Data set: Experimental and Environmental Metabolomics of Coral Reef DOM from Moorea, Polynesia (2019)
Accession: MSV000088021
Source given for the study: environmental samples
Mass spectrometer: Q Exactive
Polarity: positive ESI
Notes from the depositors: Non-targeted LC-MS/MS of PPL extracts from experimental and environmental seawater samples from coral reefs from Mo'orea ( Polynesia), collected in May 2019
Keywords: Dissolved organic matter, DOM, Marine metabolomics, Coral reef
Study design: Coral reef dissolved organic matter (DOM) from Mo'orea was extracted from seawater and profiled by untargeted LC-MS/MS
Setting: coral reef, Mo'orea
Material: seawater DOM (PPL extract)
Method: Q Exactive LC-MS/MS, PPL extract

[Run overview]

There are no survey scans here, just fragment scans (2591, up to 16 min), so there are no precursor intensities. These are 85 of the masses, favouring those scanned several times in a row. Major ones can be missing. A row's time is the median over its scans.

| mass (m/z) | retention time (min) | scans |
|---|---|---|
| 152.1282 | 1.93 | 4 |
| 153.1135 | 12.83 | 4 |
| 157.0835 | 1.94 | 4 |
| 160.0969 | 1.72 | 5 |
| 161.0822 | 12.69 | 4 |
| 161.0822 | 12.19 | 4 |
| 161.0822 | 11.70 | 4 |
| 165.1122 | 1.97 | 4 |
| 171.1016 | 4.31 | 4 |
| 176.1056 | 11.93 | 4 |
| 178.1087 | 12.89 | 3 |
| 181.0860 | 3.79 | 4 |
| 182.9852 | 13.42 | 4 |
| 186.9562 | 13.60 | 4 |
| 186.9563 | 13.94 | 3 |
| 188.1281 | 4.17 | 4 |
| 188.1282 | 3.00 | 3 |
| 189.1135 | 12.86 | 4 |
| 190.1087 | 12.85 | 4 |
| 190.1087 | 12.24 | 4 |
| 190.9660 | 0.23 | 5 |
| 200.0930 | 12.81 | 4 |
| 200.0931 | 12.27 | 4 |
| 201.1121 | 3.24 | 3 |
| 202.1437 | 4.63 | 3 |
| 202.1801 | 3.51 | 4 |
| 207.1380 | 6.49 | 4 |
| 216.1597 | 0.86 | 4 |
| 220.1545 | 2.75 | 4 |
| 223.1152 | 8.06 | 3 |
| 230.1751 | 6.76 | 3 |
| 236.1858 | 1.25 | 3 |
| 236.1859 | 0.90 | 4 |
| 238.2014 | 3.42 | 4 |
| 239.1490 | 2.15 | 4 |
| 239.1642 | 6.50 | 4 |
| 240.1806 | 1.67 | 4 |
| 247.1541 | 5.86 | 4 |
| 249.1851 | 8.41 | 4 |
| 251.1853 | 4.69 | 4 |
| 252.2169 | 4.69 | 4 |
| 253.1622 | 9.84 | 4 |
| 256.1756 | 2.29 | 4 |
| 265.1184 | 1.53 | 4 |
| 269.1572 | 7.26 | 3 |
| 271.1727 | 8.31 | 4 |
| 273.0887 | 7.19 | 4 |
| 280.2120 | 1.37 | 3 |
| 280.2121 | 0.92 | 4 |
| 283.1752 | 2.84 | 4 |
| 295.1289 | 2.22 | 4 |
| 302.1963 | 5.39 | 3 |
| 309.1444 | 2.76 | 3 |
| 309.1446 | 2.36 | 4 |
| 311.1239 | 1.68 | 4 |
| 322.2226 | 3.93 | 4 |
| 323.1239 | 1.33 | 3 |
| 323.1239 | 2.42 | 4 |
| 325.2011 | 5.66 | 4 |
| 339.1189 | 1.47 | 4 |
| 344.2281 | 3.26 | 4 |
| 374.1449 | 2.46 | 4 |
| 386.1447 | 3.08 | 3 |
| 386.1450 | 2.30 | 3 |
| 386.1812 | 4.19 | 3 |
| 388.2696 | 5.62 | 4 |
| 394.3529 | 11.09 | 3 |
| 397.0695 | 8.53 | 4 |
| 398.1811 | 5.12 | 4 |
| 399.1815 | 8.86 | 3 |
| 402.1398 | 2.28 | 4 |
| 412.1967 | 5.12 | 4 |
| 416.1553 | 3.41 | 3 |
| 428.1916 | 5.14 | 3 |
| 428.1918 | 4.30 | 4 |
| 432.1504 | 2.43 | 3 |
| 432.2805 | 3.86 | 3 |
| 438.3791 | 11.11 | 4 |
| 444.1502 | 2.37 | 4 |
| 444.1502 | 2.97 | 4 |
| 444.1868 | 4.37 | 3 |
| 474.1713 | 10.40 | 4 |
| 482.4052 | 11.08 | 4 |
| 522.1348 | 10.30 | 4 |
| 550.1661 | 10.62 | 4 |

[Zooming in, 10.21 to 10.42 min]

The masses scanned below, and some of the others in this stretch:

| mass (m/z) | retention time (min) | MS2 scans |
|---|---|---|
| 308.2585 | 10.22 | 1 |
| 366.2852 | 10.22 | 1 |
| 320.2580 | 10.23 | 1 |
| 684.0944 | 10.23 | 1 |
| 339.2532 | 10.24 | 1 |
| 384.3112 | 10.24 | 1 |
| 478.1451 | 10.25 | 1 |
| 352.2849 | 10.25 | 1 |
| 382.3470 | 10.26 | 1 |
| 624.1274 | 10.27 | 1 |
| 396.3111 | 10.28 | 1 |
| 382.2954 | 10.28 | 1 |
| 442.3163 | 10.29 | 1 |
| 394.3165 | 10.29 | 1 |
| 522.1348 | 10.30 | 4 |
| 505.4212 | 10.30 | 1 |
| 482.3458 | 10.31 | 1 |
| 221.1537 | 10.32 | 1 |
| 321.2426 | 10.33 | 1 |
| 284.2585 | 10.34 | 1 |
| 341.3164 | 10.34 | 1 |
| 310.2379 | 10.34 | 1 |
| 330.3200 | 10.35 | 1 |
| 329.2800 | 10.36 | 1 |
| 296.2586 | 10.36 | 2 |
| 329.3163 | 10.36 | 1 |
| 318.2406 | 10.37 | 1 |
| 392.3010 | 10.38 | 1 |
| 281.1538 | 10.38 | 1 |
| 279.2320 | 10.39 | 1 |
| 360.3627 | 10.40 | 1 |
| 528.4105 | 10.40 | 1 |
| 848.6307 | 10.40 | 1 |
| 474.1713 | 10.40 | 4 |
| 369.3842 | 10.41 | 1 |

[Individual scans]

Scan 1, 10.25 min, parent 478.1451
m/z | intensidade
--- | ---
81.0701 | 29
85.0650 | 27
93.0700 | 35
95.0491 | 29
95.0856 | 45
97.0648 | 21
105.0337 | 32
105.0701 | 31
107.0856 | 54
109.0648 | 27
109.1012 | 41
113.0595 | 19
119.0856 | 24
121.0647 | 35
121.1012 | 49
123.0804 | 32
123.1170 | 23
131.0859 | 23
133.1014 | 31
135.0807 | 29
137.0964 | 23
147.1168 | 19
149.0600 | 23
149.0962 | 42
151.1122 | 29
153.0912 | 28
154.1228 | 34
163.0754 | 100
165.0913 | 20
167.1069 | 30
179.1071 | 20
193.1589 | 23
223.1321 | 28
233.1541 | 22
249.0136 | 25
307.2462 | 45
Candidate ion formulas, none certain: C21H24N3O10+, score 0.08. By mass alone: 167.1069 C10H15O2+, 165.0913 C10H13O2+, 154.1228 C9H16NO+, 153.0912 C9H13O2+, 151.1122 C10H15O+, 149.0962 C10H13O+, 147.1168 C11H15+, 137.0964 C9H13O+, 135.0807 C9H11O+, 133.1014 C10H13+, 131.0859 C10H11+, 123.1170 C9H15+, 123.0804 C8H11O+, 121.0647 C8H9O+, 119.0856 C9H11+, 113.0595 C6H9O2+, 109.1012 C8H13+, 109.0648 C7H9O+, 107.0856 C8H11+, 105.0701 C8H9+, 97.0648 C6H9O+, 95.0856 C7H11+, 95.0491 C6H7O+, 93.0700 C7H9+, 85.0650 C5H9O+, 81.0701 C6H9+.

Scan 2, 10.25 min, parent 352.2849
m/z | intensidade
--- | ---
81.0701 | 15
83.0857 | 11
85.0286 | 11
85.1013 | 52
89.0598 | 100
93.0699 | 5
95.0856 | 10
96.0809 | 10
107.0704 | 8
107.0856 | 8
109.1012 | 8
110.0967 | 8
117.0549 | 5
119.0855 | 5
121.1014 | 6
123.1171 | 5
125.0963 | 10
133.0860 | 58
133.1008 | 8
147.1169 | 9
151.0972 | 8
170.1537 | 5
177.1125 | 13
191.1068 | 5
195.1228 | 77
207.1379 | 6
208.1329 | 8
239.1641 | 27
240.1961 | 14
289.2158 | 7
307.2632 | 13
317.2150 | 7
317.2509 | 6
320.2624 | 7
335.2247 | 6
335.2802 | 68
Tentative composition C21H38NO3+. Estimated probability 0.88.
Assigned peaks:
- 81.0701 C6H9+
- 83.0857 C6H11+
- 85.0286 C4H5O2+
- 85.1013 C6H13+
- 93.0699 C7H9+
- 95.0856 C7H11+
- 107.0704 C4H11O3+
- 107.0856 C8H11+
- 109.1012 C8H13+
- 117.0549 C5H9O3+
- 119.0855 C9H11+
- 123.1171 C9H15+
- 125.0963 C8H13O+
- 133.1008 C10H13+
- 147.1169 C11H15+
- 170.1537 C10H20NO+
- 191.1068 C12H15O2+
- 207.1379 C13H19O2+
- 208.1329 C12H18NO2+
- 239.1641 C14H23O3+
- 240.1961 C14H26NO2+
- 289.2158 C19H29O2+
- 307.2632 C20H35O2+ (loss of CH3NO)

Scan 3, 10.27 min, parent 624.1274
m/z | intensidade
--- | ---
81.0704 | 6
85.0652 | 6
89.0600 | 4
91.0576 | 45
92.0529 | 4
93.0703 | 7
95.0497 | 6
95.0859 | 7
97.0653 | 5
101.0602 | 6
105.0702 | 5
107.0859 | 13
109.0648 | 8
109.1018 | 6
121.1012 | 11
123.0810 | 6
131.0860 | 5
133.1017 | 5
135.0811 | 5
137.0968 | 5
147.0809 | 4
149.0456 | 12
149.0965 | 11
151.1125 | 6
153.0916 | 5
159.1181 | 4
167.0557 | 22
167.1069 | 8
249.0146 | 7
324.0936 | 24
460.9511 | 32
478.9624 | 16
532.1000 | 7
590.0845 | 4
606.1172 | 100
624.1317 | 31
Losses from the precursor: H2O to 606.1172. By mass alone: 167.1069 C10H15O2+, 149.0965 C10H13O+, 149.0456 C6H5N4O+, 133.1017 C10H13+, 123.0810 C8H11O+, 109.0648 C7H9O+, 107.0859 C8H11+, 101.0602 C5H9O2+, 97.0653 C6H9O+, 95.0859 C7H11+, 93.0703 C7H9+, 85.0652 C5H9O+, 81.0704 C6H9+.

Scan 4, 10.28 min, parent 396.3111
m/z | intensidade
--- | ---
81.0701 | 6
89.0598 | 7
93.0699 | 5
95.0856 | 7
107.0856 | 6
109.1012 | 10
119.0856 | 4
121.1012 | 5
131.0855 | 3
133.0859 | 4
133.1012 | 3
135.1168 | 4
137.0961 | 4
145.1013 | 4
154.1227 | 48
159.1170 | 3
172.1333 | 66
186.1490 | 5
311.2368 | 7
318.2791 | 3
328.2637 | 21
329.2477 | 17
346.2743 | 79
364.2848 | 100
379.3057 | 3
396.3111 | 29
Composition C23H42NO4+; not identified further. Estimated probability 0.99.
Assigned peaks:
- 81.0701 C6H9+
- 93.0699 C7H9+
- 95.0856 C7H11+
- 107.0856 C8H11+
- 109.1012 C8H13+
- 119.0856 C9H11+
- 154.1227 C9H16NO+
- 172.1333 C9H18NO2+
- 186.1490 C10H20NO2+
- 311.2368 C22H31O+
- 328.2637 C22H34NO+
- 329.2477 C22H33O2+
- 346.2743 C22H36NO2+
- 364.2848 C22H38NO3+ (loss of CH4O)
- 396.3111 C23H42NO4+ precursor

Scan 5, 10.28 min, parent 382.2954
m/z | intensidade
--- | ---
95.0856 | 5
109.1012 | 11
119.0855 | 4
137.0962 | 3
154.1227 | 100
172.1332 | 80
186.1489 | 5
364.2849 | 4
Composition C22H40NO4+; not identified further. Estimated probability 0.99.
Assigned peaks:
- 95.0856 C7H11+
- 109.1012 C8H13+
- 154.1227 C9H16NO+
- 172.1332 C9H18NO2+
- 186.1489 C10H20NO2+

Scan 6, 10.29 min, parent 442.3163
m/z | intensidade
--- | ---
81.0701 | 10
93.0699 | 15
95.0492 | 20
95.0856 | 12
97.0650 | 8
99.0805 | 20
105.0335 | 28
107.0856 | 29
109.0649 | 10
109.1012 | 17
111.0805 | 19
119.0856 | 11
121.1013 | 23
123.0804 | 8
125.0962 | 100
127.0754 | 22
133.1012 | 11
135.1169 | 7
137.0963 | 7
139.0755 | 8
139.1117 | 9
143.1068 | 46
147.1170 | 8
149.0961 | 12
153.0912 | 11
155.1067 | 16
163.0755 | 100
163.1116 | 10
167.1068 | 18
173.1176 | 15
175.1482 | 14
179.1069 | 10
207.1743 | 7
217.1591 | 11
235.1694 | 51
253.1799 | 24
Ion C24H44NO6+, likely [M+NH4]+ of C24H40O6; structure open. Estimated probability 0.98.
Assigned peaks:
- 81.0701 C6H9+
- 93.0699 C7H9+
- 95.0492 C6H7O+
- 95.0856 C7H11+
- 97.0650 C6H9O+
- 99.0805 C6H11O+
- 105.0335 C7H5O+
- 107.0856 C8H11+
- 109.0649 C7H9O+
- 109.1012 C8H13+
- 111.0805 C7H11O+
- 119.0856 C9H11+
- 123.0804 C8H11O+
- 125.0962 C8H13O+
- 127.0754 C7H11O2+
- 133.1012 C10H13+
- 135.1169 C10H15+
- 137.0963 C9H13O+
- 139.0755 C8H11O2+
- 139.1117 C9H15O+
- 143.1068 C8H15O2+
- 147.1170 C11H15+
- 149.0961 C10H13O+
- 153.0912 C9H13O2+
- 155.1067 C9H15O2+
- 163.0755 C10H11O2+
- 163.1116 C11H15O+
- 167.1068 C10H15O2+
- 173.1176 C9H17O3+
- 175.1482 C13H19+
- 179.1069 C11H15O2+
- 207.1743 C14H23O+
- 217.1591 C15H21O+
- 235.1694 C15H23O2+
- 253.1799 C15H25O3+

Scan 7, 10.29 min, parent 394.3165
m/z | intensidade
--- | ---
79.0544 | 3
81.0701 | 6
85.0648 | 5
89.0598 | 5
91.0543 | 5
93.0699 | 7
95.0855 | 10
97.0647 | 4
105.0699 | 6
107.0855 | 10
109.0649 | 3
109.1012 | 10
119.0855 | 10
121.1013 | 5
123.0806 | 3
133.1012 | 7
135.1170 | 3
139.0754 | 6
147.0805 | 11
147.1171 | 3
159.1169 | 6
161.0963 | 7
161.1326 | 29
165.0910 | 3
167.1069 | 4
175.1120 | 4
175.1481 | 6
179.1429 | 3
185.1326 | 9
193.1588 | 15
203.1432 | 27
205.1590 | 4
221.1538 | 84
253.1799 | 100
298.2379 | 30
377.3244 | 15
Tentative composition C20H44NO6+. This ion alone may not settle the call.

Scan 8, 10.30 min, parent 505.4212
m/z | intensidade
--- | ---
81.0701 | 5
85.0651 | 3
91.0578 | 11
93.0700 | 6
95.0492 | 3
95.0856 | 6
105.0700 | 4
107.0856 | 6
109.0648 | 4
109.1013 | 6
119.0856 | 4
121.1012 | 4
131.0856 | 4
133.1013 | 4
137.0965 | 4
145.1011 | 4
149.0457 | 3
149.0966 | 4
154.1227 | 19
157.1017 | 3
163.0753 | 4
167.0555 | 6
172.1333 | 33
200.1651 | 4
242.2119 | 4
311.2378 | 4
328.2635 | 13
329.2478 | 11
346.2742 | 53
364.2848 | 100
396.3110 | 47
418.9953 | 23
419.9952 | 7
By mass alone: 172.1333 C9H18NO2+, 154.1227 C9H16NO+, 109.1013 C8H13+, 107.0856 C8H11+, 95.0856 C7H11+, 93.0700 C7H9+, 81.0701 C6H9+.

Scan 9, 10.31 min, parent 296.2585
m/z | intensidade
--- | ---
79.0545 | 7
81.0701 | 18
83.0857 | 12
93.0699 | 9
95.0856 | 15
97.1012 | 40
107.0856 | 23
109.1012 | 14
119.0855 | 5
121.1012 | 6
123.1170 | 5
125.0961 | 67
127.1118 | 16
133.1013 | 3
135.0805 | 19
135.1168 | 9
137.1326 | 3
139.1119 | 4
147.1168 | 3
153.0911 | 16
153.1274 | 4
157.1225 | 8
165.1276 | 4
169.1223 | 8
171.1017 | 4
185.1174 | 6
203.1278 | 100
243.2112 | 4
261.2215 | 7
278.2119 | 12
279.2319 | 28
Composition C18H34NO2+; not identified further. Estimated probability 0.97.
Assigned peaks:
- 79.0545 C6H7+
- 81.0701 C6H9+
- 83.0857 C6H11+
- 93.0699 C7H9+
- 95.0856 C7H11+
- 97.1012 C7H13+
- 107.0856 C8H11+
- 109.1012 C8H13+
- 119.0855 C9H11+
- 123.1170 C9H15+
- 125.0961 C8H13O+
- 127.1118 C8H15O+
- 135.0805 C9H11O+
- 135.1168 C10H15+
- 153.0911 C9H13O2+
- 153.1274 C10H17O+
- 157.1225 C9H17O2+
- 169.1223 C10H17O2+
- 261.2215 C18H29O+ (loss of H2O + NH3)
- 279.2319 C18H31O2+ (loss of NH3)

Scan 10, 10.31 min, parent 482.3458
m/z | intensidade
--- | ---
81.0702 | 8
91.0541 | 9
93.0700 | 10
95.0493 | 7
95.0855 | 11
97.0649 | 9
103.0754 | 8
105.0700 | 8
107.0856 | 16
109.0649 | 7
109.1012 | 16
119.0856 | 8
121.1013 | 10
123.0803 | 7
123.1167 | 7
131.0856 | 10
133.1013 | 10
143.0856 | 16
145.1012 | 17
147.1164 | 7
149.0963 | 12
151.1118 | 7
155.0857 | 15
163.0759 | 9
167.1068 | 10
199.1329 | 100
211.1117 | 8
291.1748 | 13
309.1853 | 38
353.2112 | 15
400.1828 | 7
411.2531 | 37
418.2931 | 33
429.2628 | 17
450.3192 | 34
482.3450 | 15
Tentative composition C25H49NNaO6+. This ion alone may not settle the call. Estimated probability 0.76.
Assigned peaks:
- 81.0702 C6H9+
- 91.0541 C7H7+
- 93.0700 C7H9+
- 95.0493 C6H7O+
- 95.0855 C7H11+
- 97.0649 C6H9O+
- 103.0754 C5H11O2+
- 105.0700 C8H9+
- 107.0856 C8H11+
- 109.0649 C7H9O+
- 109.1012 C8H13+
- 119.0856 C9H11+
- 123.0803 C8H11O+
- 123.1167 C9H15+
- 131.0856 C10H11+
- 133.1013 C10H13+
- 143.0856 C11H11+
- 145.1012 C11H13+
- 147.1164 C11H15+
- 149.0963 C10H13O+
- 151.1118 C10H15O+
- 155.0857 C12H11+
- 163.0759 C10H11O2+
- 167.1068 C10H15O2+
- 199.1329 C11H19O3+
- 211.1117 C15H15O+
- 450.3192 C24H45NNaO5+ (loss of CH4O)
- 482.3450 C25H49NNaO6+ precursor

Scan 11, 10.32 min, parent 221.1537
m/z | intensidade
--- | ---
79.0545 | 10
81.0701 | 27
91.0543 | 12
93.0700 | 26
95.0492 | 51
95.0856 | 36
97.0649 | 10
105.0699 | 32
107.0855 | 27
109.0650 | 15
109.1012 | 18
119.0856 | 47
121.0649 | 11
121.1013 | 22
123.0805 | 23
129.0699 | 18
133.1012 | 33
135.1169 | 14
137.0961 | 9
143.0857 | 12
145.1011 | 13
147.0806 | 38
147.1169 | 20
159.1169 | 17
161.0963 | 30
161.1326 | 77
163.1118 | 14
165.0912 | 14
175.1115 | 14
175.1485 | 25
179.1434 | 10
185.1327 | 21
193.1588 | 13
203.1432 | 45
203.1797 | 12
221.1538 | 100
Level 3: related to the [M+H-H2O]+ ion of Walleminone, C=C1CC(O)C(O)C(C)C(=O)CC2C1CC2(C)C, with -CH2 (-14.0157 Da). 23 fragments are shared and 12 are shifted. That gives C14H21O2+. The formula is firmer than the structure.
Assigned peaks:
- 79.0545 C6H7+
- 81.0701 C6H9+
- 91.0543 C7H7+
- 93.0700 C7H9+
- 95.0492 C6H7O+
- 95.0856 C7H11+
- 97.0649 C6H9O+
- 105.0699 C8H9+
- 107.0855 C8H11+
- 109.0650 C7H9O+
- 109.1012 C8H13+
- 119.0856 C9H11+
- 121.0649 C8H9O+
- 123.0805 C8H11O+ (loss of C6H10O)
- 133.1012 C10H13+ (loss of C4H8O2)
- 135.1169 C10H15+ (loss of C4H6O2)
- 137.0961 C9H13O+ (loss of C5H8O)
- 143.0857 C11H11+
- 145.1011 C11H13+ (loss of C3H8O2)
- 147.0806 C10H11O+ (loss of C4H10O)
- 147.1169 C11H15+ (loss of C3H6O2)
- 159.1169 C12H15+ (loss of C2H6O2)
- 161.0963 C11H13O+ (loss of C3H8O)
- 161.1326 C12H17+ (loss of C2H4O2)
- 163.1118 C11H15O+ (loss of C3H6O)
- 165.0912 C10H13O2+ (loss of C4H8)
- 175.1115 C12H15O+ (loss of C2H6O)
- 175.1485 C13H19+ (loss of CH2O2)
- 185.1327 C14H17+ (loss of 2 H2O)
- 203.1432 C14H19O+ (loss of H2O)
- 221.1538 C14H21O2+ precursor

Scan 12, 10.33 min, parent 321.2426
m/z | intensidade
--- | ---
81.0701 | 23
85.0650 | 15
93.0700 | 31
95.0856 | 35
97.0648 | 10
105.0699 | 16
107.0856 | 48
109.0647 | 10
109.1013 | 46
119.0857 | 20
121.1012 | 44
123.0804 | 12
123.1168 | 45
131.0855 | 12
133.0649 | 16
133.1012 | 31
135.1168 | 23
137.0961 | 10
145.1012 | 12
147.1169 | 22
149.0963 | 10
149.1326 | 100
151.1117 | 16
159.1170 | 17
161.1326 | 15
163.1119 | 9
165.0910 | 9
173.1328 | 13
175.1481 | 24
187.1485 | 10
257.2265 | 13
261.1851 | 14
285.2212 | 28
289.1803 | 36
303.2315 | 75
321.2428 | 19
Ion C20H33O3+, likely [M+H]+ of C20H32O3; structure open. Estimated probability 0.83. Likely class: Prenol lipids.
Assigned peaks:
- 81.0701 C6H9+
- 85.0650 C5H9O+
- 93.0700 C7H9+
- 95.0856 C7H11+
- 97.0648 C6H9O+
- 105.0699 C8H9+
- 107.0856 C8H11+
- 109.0647 C7H9O+
- 109.1013 C8H13+
- 119.0857 C9H11+
- 123.0804 C8H11O+
- 123.1168 C9H15+
- 131.0855 C10H11+
- 133.0649 C9H9O+
- 133.1012 C10H13+
- 135.1168 C10H15+
- 137.0961 C9H13O+
- 145.1012 C11H13+
- 147.1169 C11H15+
- 149.0963 C10H13O+
- 149.1326 C11H17+
- 151.1117 C10H15O+
- 159.1170 C12H15+
- 161.1326 C12H17+
- 163.1119 C11H15O+
- 165.0910 C10H13O2+
- 173.1328 C13H17+
- 175.1481 C13H19+
- 187.1485 C14H19+
- 257.2265 C19H29+ (loss of CH2O2 + H2O)
- 261.1851 C17H25O2+ (loss of C3H8O)
- 285.2212 C20H29O+ (loss of 2 H2O)
- 303.2315 C20H31O2+ (loss of H2O)
- 321.2428 C20H33O3+ precursor

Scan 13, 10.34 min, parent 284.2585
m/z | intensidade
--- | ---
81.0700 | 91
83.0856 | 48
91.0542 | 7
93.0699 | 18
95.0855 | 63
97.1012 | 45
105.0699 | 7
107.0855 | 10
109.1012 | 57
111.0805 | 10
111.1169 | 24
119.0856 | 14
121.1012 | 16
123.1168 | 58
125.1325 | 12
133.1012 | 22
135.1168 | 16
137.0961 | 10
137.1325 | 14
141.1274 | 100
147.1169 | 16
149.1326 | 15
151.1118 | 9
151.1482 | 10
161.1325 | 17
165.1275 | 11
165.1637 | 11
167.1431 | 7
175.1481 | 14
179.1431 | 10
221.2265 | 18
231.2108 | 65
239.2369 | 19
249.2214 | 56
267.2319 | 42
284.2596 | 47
Composition C17H34NO2+; not identified further. Estimated probability 1.00.
Assigned peaks:
- 81.0700 C6H9+
- 83.0856 C6H11+
- 91.0542 C7H7+
- 93.0699 C7H9+
- 95.0855 C7H11+
- 97.1012 C7H13+
- 105.0699 C8H9+
- 107.0855 C8H11+
- 109.1012 C8H13+
- 111.0805 C7H11O+
- 111.1169 C8H15+
- 119.0856 C9H11+
- 123.1168 C9H15+
- 125.1325 C9H17+
- 133.1012 C10H13+
- 135.1168 C10H15+
- 137.0961 C9H13O+
- 137.1325 C10H17+
- 141.1274 C9H17O+
- 147.1169 C11H15+
- 149.1326 C11H17+
- 151.1118 C10H15O+
- 151.1482 C11H19+
- 165.1637 C12H21+
- 167.1431 C11H19O+
- 221.2265 C16H29+ (loss of CH5NO2)
- 231.2108 C17H27+ (loss of 2 H2O + NH3)
- 239.2369 C16H31O+ (loss of CH3NO)
- 249.2214 C17H29O+ (loss of H2O + NH3)
- 267.2319 C17H31O2+ (loss of NH3)
- 284.2596 C17H34NO2+ precursor

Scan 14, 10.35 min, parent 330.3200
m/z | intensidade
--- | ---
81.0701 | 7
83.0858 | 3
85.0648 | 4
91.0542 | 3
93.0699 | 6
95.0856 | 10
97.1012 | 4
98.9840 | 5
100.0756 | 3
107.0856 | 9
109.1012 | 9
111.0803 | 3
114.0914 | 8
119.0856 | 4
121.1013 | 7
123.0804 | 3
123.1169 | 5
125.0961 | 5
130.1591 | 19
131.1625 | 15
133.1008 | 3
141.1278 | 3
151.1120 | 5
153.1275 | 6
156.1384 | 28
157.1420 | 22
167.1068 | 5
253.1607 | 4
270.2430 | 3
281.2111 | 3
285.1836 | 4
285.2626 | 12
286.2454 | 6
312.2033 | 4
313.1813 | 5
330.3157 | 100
Losses from the precursor: C2H7N to 285.2626. By mass alone: 130.1591 C8H20N+, 125.0961 C8H13O+, 123.1169 C9H15+, 123.0804 C8H11O+, 119.0856 C9H11+, 114.0914 C6H12NO+, 111.0803 C7H11O+, 109.1012 C8H13+, 107.0856 C8H11+, 100.0756 C5H10NO+, 97.1012 C7H13+, 95.0856 C7H11+, 93.0699 C7H9+, 91.0542 C7H7+, 85.0648 C5H9O+, 83.0858 C6H11+, 81.0701 C6H9+.

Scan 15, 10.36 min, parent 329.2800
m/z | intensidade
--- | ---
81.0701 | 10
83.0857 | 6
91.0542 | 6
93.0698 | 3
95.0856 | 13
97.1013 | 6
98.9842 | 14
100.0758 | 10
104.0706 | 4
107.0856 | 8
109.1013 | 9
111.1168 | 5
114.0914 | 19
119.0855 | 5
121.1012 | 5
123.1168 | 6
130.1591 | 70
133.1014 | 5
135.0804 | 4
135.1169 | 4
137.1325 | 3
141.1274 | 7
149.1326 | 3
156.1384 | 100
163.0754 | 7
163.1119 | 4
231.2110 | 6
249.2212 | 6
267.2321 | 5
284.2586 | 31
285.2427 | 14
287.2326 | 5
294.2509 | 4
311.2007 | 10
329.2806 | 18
Candidate ion formulas, none certain: C18H37N2O3+, score 0.59. If right, neutral C18H36N2O3, [M+H]+. If C18H37N2O3+: assigned ions: 287.2326 C15H31N2O3+, 285.2427 C17H33O3+, 284.2586 C17H34NO2+, 267.2321 C17H31O2+, 249.2212 C17H29O+, 231.2110 C17H27+, 163.0754 C10H11O2+, 156.1384 C9H18NO+, 141.1274 C9H17O+, 133.1014 C10H13+, 130.1591 C8H20N+, 123.1168 C9H15+, 119.0855 C9H11+, 114.0914 C6H12NO+, 111.1168 C8H15+, 109.1013 C8H13+, 107.0856 C8H11+, 104.0706 C4H10NO2+, 100.0758 C5H10NO+, 97.1013 C7H13+, 95.0856 C7H11+, 91.0542 C7H7+, 83.0857 C6H11+, 81.0701 C6H9+. Losses from the precursor: CH3NO to 284.2586.

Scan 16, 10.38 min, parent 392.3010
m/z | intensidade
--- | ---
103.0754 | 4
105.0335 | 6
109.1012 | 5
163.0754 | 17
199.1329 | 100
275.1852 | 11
Tentative composition C20H42NO6+. Estimated probability 0.85.
Assigned peaks:
- 103.0754 C5H11O2+
- 105.0335 C7H5O+
- 109.1012 C8H13+
- 163.0754 C10H11O2+
- 199.1329 C11H19O3+
- 275.1852 C14H27O5+

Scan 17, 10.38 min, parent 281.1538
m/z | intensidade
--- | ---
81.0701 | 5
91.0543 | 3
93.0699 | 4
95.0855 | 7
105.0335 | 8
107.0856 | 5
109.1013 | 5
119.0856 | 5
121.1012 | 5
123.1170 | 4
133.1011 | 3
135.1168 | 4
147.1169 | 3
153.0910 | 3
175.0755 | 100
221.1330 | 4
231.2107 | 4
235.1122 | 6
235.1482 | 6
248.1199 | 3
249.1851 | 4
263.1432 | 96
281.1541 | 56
Composition C19H21O2+; not identified further. Estimated probability 0.99.
Assigned peaks:
- 81.0701 C6H9+
- 93.0699 C7H9+
- 95.0855 C7H11+
- 105.0335 C7H5O+
- 107.0856 C8H11+
- 109.1013 C8H13+
- 119.0856 C9H11+
- 135.1168 C10H15+
- 175.0755 C11H11O2+
- 235.1122 C17H15O+ (loss of C2H6O)
- 235.1482 C18H19+ (loss of CH2O2)
- 263.1432 C19H19O+ (loss of H2O)
- 281.1541 C19H21O2+ precursor

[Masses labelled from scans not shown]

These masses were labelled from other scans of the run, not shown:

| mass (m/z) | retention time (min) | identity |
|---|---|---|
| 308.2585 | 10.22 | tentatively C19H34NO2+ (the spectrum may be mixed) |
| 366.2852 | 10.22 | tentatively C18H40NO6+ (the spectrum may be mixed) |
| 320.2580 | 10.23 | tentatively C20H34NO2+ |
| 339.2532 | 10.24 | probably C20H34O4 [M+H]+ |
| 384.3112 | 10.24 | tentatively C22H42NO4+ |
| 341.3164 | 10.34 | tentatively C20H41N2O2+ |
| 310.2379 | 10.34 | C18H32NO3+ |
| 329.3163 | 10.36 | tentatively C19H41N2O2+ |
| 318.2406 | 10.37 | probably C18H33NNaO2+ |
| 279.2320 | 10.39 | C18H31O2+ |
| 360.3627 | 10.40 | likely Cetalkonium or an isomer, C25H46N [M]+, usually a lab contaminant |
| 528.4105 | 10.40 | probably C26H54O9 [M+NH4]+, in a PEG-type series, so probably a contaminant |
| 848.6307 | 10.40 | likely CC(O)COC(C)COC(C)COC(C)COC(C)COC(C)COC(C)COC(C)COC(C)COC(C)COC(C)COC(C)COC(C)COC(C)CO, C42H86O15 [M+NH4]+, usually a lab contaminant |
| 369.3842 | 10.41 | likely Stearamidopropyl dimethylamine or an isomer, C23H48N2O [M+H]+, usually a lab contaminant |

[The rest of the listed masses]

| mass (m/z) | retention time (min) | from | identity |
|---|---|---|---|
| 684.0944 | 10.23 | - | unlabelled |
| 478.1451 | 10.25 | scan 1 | unlabelled |
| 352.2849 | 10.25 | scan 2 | tentatively C21H38NO3+ |
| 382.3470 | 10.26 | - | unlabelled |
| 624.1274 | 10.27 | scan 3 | unlabelled |
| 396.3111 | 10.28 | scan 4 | C23H42NO4+ |
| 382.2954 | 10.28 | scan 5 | C22H40NO4+ |
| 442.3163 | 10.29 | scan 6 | probably C24H40O6 [M+NH4]+ |
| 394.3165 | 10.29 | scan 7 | tentatively C20H44NO6+ |
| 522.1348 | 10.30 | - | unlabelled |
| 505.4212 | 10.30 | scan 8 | unlabelled |
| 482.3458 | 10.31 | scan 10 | tentatively C25H49NNaO6+ |
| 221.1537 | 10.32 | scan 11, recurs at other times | C14H21O2+ (perhaps background, or a peak's tail) |
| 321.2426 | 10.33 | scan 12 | probably C20H32O3 [M+H]+ |
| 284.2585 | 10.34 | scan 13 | C17H34NO2+ |
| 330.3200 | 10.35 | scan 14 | unlabelled |
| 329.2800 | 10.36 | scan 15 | unlabelled |
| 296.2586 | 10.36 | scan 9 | C18H34NO2+ |
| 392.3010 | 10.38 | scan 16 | tentatively C20H42NO6+ |
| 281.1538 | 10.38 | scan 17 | C19H21O2+ |
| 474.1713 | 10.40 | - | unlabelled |